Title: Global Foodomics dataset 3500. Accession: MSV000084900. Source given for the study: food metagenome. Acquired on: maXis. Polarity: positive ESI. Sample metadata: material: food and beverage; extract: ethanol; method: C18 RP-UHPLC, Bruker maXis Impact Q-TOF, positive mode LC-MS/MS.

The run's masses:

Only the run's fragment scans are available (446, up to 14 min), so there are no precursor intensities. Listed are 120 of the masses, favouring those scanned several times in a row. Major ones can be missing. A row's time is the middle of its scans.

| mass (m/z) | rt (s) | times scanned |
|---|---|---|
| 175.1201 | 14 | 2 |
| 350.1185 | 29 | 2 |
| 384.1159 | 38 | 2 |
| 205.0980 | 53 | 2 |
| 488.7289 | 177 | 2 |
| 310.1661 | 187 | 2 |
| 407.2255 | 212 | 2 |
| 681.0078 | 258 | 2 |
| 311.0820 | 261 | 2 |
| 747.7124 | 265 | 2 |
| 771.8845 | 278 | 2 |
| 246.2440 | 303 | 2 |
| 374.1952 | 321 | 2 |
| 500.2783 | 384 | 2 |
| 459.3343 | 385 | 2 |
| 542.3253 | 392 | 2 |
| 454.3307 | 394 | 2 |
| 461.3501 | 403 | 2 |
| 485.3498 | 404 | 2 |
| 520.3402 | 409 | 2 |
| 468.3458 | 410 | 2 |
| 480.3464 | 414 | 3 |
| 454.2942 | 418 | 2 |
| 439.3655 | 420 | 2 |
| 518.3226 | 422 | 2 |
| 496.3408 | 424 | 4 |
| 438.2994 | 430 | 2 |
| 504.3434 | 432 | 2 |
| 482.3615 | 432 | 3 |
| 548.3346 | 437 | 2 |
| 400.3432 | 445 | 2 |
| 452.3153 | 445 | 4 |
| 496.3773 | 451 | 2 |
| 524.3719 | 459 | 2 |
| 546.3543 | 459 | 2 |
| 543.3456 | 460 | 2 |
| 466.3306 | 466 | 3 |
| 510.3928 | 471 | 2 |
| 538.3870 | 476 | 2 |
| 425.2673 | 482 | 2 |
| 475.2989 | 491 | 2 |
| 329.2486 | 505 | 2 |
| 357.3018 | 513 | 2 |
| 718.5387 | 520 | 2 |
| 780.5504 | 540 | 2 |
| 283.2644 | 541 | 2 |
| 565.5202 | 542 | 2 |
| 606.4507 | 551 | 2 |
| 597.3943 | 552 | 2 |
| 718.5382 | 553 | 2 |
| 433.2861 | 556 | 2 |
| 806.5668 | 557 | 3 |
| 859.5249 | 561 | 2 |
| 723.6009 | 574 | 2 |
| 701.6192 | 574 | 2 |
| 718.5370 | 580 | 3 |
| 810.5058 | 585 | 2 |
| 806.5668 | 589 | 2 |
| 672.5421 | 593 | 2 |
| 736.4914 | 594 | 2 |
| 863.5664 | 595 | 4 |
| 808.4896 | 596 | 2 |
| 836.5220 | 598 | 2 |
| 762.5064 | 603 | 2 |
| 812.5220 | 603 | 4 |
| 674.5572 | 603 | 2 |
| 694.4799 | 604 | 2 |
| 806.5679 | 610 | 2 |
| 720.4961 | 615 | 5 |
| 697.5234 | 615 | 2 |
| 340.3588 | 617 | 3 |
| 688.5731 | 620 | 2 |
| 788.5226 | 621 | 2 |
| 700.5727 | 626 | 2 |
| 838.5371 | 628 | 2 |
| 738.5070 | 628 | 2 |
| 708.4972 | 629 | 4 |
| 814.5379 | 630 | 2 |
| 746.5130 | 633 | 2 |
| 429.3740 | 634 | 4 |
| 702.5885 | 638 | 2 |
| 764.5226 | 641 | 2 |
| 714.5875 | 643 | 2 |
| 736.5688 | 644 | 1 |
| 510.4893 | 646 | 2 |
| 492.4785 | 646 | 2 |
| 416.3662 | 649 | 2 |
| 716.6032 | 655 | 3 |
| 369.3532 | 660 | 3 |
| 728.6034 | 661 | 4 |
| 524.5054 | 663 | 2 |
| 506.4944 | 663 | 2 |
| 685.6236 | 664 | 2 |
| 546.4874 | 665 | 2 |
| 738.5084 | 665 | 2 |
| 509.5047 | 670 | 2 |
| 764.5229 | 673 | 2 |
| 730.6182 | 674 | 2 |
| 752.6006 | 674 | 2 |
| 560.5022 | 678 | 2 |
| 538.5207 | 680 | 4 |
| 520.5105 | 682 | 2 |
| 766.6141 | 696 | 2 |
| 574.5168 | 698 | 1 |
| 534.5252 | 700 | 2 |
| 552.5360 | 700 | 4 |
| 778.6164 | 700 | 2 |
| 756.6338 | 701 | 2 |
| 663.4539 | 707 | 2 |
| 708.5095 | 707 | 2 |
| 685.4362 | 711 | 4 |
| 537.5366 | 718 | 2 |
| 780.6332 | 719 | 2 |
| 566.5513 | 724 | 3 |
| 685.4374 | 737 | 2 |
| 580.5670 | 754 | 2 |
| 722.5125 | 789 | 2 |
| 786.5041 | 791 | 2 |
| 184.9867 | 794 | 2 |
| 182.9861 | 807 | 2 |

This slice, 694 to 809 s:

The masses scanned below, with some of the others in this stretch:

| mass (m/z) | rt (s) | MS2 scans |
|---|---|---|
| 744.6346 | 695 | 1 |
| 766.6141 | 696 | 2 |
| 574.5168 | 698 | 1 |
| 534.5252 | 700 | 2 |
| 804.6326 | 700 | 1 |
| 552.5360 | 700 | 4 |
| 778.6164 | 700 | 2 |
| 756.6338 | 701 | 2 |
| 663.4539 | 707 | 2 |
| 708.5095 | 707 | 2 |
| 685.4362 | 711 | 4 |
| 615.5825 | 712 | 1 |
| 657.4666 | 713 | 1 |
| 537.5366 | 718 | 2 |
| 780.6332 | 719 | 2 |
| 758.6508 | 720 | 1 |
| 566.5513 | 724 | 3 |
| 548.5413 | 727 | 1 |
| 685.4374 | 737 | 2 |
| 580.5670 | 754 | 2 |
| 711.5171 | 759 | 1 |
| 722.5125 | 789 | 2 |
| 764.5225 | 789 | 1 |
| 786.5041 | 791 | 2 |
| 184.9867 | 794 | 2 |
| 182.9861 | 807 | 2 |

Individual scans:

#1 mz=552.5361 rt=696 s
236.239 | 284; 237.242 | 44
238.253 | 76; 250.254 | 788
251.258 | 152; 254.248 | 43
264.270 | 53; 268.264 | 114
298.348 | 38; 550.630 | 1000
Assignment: Ion formula C35H70NO3+; adduct and structure open.
Assigned peaks:
- m/z 236.239 C16H30N+
- m/z 250.254 C17H32N+
- m/z 264.270 C18H34N+
- m/z 268.264 C17H34NO+

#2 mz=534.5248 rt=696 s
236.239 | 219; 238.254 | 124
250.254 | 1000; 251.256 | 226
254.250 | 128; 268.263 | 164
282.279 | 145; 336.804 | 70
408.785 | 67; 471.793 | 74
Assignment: Tentatively the lipid Cer 35:1;O2 (C35H69NO3, [M+H-H2O]+). This scan alone may not settle the call.
Assigned peaks:
- m/z 236.239 C16H30N+
- m/z 238.254 C16H32N+
- m/z 250.254 C17H32N+
- m/z 254.250 C16H32NO+

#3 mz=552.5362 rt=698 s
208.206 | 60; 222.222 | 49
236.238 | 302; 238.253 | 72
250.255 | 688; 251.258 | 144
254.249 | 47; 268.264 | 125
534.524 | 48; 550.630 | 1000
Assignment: Appears at about the same time as scan 2, and the two masses fit one molecule, C35H69NO3, as [M+H-H2O]+ there and [M+H]+ here. So this ion is probably C35H70NO3+.

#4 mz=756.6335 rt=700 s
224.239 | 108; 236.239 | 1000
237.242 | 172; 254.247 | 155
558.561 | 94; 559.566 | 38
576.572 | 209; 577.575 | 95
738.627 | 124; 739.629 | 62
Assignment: Precursor loses H2O to 738.627, C6H12O6 to 576.572.

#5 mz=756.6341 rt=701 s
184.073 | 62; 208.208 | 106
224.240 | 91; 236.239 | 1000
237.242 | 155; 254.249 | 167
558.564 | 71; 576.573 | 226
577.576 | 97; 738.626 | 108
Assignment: Likely the lipid HexCer 38:1;O2 (C44H85NO8, [M+H]+).
Assigned peaks:
- m/z 208.208 C14H26N+
- m/z 224.240 C15H30N+
- m/z 236.239 C16H30N+
- m/z 254.249 C16H32NO+
- m/z 558.564 C38H72NO+
- m/z 576.573 C38H74NO2+
- m/z 738.626 C44H84NO7+

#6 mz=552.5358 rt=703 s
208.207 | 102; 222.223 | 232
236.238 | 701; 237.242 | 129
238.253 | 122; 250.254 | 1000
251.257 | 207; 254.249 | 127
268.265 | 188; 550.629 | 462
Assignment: Appears at about the same time as scan 2, and together they fit one molecule, C35H69NO3, as [M+H-H2O]+ there and [M+H]+ here. The ion is then C35H70NO3+.
Assigned peaks:
- m/z 208.207 C14H26N+
- m/z 222.223 C15H28N+
- m/z 236.238 C16H30N+
- m/z 250.254 C17H32N+
- m/z 254.249 C16H32NO+
- m/z 268.265 C17H34NO+

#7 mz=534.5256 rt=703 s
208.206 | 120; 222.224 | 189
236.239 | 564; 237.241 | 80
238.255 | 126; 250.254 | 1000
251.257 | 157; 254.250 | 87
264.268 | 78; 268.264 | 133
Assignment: Tentatively the lipid Cer 35:1;O2 (C35H69NO3, [M+H-H2O]+).
Assigned peaks:
- m/z 208.206 C14H26N+
- m/z 222.224 C15H28N+
- m/z 236.239 C16H30N+
- m/z 238.255 C16H32N+
- m/z 250.254 C17H32N+
- m/z 254.250 C16H32NO+

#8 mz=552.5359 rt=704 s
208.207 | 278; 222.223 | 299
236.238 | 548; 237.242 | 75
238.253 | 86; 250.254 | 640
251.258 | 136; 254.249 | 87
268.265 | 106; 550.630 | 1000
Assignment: Elutes with scan 2, and together they fit one molecule, C35H69NO3, as [M+H-H2O]+ there and [M+H]+ here. The ion is then C35H70NO3+.
Assigned peaks:
- m/z 208.207 C14H26N+
- m/z 222.223 C15H28N+
- m/z 236.238 C16H30N+
- m/z 250.254 C17H32N+
- m/z 254.249 C16H32NO+
- m/z 268.265 C17H34NO+

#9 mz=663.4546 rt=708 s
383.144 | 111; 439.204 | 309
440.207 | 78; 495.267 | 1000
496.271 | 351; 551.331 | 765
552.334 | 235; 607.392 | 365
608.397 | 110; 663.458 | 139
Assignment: Putatively Tris(2,4-di-tert-butylphenyl)phosphate (C42H63O4P, [M+H]+): CC(C)(C)c1ccc(OP(=O)(Oc2ccc(C(C)(C)C)cc2C(C)(C)C)Oc2ccc(C(C)(C)C)cc2C(C)(C)C)c(C(C)(C)C)c1 Regioisomers cannot be ruled out by MS2.
Assigned peaks:
- m/z 383.144 C22H24O4P+
- m/z 495.267 C30H40O4P+
- m/z 551.331 C34H48O4P+
- m/z 663.458 C42H64O4P+ (precursor)

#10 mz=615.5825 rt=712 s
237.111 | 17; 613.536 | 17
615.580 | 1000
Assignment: Tentative composition C38H76N2NaO2+. This scan alone may not settle the call.

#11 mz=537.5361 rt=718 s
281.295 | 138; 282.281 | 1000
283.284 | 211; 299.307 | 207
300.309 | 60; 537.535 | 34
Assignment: Tentatively N-[2-(hexadecanoylamino)ethyl]hexadecanamide, CCCCCCCCCCCCCCCC(=O)NCCNC(=O)CCCCCCCCCCCCCCC or a related isomer (C34H68N2O2, [M+H]+). Class: Fatty Acyls.
Assigned peaks:
- m/z 282.281 C18H36NO+
- m/z 299.307 C18H39N2O+
- m/z 537.535 C34H69N2O2+ (precursor)

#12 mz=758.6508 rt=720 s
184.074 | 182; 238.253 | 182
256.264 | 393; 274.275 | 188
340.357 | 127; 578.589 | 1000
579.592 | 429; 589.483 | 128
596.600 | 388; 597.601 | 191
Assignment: [M+H]+ of HexCer 38:0;O2, C44H87NO8.
Assigned peaks:
- m/z 256.264 C16H34NO+
- m/z 274.275 C16H36NO2+
- m/z 578.589 C38H76NO2+
- m/z 596.600 C38H78NO3+

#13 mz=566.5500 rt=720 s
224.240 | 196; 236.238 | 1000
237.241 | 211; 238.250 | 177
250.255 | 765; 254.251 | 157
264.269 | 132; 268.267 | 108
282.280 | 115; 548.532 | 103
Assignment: [M+H]+ of Cer 36:1;O2, C36H71NO3.
Assigned peaks:
- m/z 224.240 C15H30N+
- m/z 236.238 C16H30N+
- m/z 250.255 C17H32N+
- m/z 254.251 C16H32NO+
- m/z 268.267 C17H34NO+

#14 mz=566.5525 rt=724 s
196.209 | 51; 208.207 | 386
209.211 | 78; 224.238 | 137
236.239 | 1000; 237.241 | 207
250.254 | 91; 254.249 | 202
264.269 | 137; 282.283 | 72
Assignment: C36H72NO3+; most likely C36H71NO3 as [M+H]+. No structure assigned. Class: Sphingolipids.
Assigned peaks:
- m/z 208.207 C14H26N+
- m/z 224.238 C15H30N+
- m/z 236.239 C16H30N+
- m/z 250.254 C17H32N+
- m/z 254.249 C16H32NO+
- m/z 282.283 C18H36NO+

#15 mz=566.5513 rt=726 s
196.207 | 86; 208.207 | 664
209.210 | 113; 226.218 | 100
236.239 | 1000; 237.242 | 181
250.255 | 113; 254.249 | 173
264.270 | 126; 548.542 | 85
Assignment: C36H72NO3+; most likely C36H71NO3 as [M+H]+. No structure assigned. Class: Sphingolipids.
Assigned peaks:
- m/z 196.207 C13H26N+
- m/z 208.207 C14H26N+
- m/z 226.218 C14H28NO+
- m/z 236.239 C16H30N+
- m/z 250.255 C17H32N+
- m/z 254.249 C16H32NO+
- m/z 264.270 C18H34N+
- m/z 548.542 C36H70NO2+

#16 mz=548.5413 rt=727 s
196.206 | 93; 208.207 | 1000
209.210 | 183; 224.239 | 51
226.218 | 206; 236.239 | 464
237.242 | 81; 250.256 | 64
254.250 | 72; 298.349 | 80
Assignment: Elutes with scan 13, and together they fit one molecule, C36H71NO3, as [M+H]+ there and [M+H-H2O]+ here. That would make the ion C36H70NO2+.
Assigned peaks:
- m/z 196.206 C13H26N+
- m/z 208.207 C14H26N+
- m/z 224.239 C15H30N+
- m/z 226.218 C14H28NO+
- m/z 236.239 C16H30N+
- m/z 250.256 C17H32N+
- m/z 254.250 C16H32NO+
- m/z 298.349 C20H44N+

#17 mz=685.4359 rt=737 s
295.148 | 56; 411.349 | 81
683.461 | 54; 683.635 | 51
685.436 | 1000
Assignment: Reads as siloxane background ion. This scan alone may not settle the call.

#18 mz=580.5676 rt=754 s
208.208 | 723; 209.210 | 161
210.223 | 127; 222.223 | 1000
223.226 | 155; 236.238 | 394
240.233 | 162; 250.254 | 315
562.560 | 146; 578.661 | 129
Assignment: Likely the lipid Cer 37:1;O2 (C37H73NO3, [M+H]+).
Assigned peaks:
- m/z 208.208 C14H26N+
- m/z 210.223 C14H28N+
- m/z 222.223 C15H28N+
- m/z 236.238 C16H30N+
- m/z 240.233 C15H30NO+
- m/z 250.254 C17H32N+
- m/z 562.560 C37H72NO2+

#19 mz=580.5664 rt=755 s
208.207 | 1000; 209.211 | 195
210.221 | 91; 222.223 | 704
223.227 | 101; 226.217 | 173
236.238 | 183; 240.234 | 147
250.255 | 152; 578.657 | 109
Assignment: Likely the lipid Cer 37:1;O2 (C37H73NO3, [M+H]+).
Assigned peaks:
- m/z 208.207 C14H26N+
- m/z 222.223 C15H28N+
- m/z 236.238 C16H30N+
- m/z 240.234 C15H30NO+
- m/z 250.255 C17H32N+

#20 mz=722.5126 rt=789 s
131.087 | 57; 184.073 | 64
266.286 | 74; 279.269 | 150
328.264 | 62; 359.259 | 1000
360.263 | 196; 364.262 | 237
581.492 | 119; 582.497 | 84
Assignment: Ion formula C41H73NO7P+; adduct and structure open.
Assigned peaks:
- m/z 131.087 C10H11+
- m/z 266.286 C18H36N+
- m/z 279.269 C19H35O+
- m/z 359.259 C23H35O3+
- m/z 364.262 C18H39NO4P+

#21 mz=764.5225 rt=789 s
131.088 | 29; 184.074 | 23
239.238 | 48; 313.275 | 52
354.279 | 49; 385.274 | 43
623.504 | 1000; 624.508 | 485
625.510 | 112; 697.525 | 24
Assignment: Lipid: PE 38:6 (C43H74NO8P, [M+H]+). Sum composition; the individual chains are not resolved.
Assigned peaks:
- m/z 239.238 C16H31O+
- m/z 313.275 C19H37O3+
- m/z 354.279 C17H41NO4P+
- m/z 385.274 C18H42O6P+

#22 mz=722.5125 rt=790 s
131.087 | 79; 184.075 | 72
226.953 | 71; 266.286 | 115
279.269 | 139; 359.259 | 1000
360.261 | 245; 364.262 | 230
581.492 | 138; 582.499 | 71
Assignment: Ion formula C41H73NO7P+; adduct and structure open.

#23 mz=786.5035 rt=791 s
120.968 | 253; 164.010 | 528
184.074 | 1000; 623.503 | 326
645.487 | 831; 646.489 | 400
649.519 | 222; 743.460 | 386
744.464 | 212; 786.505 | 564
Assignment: Appears at about the same time as scan 21, and together they fit one molecule, C43H74NO8P, as [M+H]+ there and [M+Na]+ here. That would make the ion C43H74NNaO8P+.
Assigned peaks:
- m/z 164.010 C2H8NNaO4P+
- m/z 649.519 C41H70NaO4+
- m/z 744.464 C40H68NNaO8P+
- m/z 786.505 C43H74NNaO8P+ (precursor)

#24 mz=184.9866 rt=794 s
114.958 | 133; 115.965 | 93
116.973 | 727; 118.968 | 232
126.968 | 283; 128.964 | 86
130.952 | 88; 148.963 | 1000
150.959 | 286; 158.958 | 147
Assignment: Reads as inorganic or metal-containing ion.

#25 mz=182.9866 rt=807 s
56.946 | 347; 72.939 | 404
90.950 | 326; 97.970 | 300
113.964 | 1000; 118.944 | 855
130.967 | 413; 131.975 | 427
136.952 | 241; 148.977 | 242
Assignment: Reads as inorganic or metal-containing ion.

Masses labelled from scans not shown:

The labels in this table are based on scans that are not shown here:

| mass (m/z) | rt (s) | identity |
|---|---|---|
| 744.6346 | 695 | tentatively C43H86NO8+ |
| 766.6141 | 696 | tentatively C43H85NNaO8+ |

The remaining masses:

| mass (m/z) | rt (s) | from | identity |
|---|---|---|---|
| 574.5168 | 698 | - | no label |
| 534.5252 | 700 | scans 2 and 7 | tentatively Cer 35:1;O2, C35H69NO3 [M+H-H2O]+ |
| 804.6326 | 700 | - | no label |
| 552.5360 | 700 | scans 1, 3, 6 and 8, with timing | probably [M+H]+ of the molecule that gives 534.5252 (tentatively Cer 35:1;O2) |
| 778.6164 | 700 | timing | probably [M+Na]+ of the molecule that gives 756.6338 (likely HexCer 38:1;O2) |
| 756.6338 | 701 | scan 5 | likely HexCer 38:1;O2, C44H85NO8 [M+H]+ |
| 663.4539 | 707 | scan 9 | putatively Tris(2,4-di-tert-butylphenyl)phosphate, C42H63O4P [M+H]+, usually a lab contaminant |
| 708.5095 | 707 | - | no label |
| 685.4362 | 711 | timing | probably [M+Na]+ of the molecule that gives 663.4539 (putatively Tris(2,4-di-tert-butylphenyl)phosphate), usually a lab contaminant |
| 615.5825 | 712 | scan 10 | tentatively C38H76N2NaO2+ |
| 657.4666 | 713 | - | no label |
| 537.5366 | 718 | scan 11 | tentatively N-[2-(hexadecanoylamino)ethyl]hexadecanamide or an isomer, C34H68N2O2 [M+H]+, usually a lab contaminant |
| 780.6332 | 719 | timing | probably [M+Na]+ of the molecule that gives 758.6508 (HexCer 38:0;O2) |
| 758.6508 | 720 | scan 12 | HexCer 38:0;O2, C44H87NO8 [M+H]+ |
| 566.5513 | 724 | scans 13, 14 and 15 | Cer 36:1;O2, C36H71NO3 [M+H]+ |
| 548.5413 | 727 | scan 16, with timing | probably [M+H-H2O]+ of the molecule that gives 566.5513 (Cer 36:1;O2) |
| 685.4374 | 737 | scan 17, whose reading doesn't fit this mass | no label |
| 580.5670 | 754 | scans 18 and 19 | likely Cer 37:1;O2, C37H73NO3 [M+H]+ |
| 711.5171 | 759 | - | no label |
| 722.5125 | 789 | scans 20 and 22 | C41H73NO7P+ |
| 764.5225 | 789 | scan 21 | PE 38:6, C43H74NO8P [M+H]+ |
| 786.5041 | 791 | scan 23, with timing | probably [M+Na]+ of the molecule that gives 764.5225 (PE 38:6) |
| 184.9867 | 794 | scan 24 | probably an inorganic or metal-containing ion |
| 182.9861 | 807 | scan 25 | probably an inorganic or metal-containing ion |

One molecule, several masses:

- At 700 s, 2 masses probably come from one molecule, tentatively Cer 35:1;O2 (C35H69NO3): 534.5252 [M+H-H2O]+ and 552.5360 [M+H]+.
- At 701 s, 2 masses probably come from one molecule, likely HexCer 38:1;O2 (C44H85NO8): 756.6338 [M+H]+ and 778.6164 [M+Na]+.
- At 707 s, 2 masses probably come from one molecule, putatively Tris(2,4-di-tert-butylphenyl)phosphate (C42H63O4P), usually a lab contaminant: 663.4539 [M+H]+ and 685.4362 [M+Na]+.
- At 720 s, 2 masses probably come from one molecule, HexCer 38:0;O2 (C44H87NO8): 758.6508 [M+H]+ and 780.6332 [M+Na]+.
- At 724 s, 2 masses probably come from one molecule, Cer 36:1;O2 (C36H71NO3): 566.5513 [M+H]+ and 548.5413 [M+H-H2O]+.
- At 789 s, 2 masses probably come from one molecule, PE 38:6 (C43H74NO8P): 764.5225 [M+H]+ and 786.5041 [M+Na]+.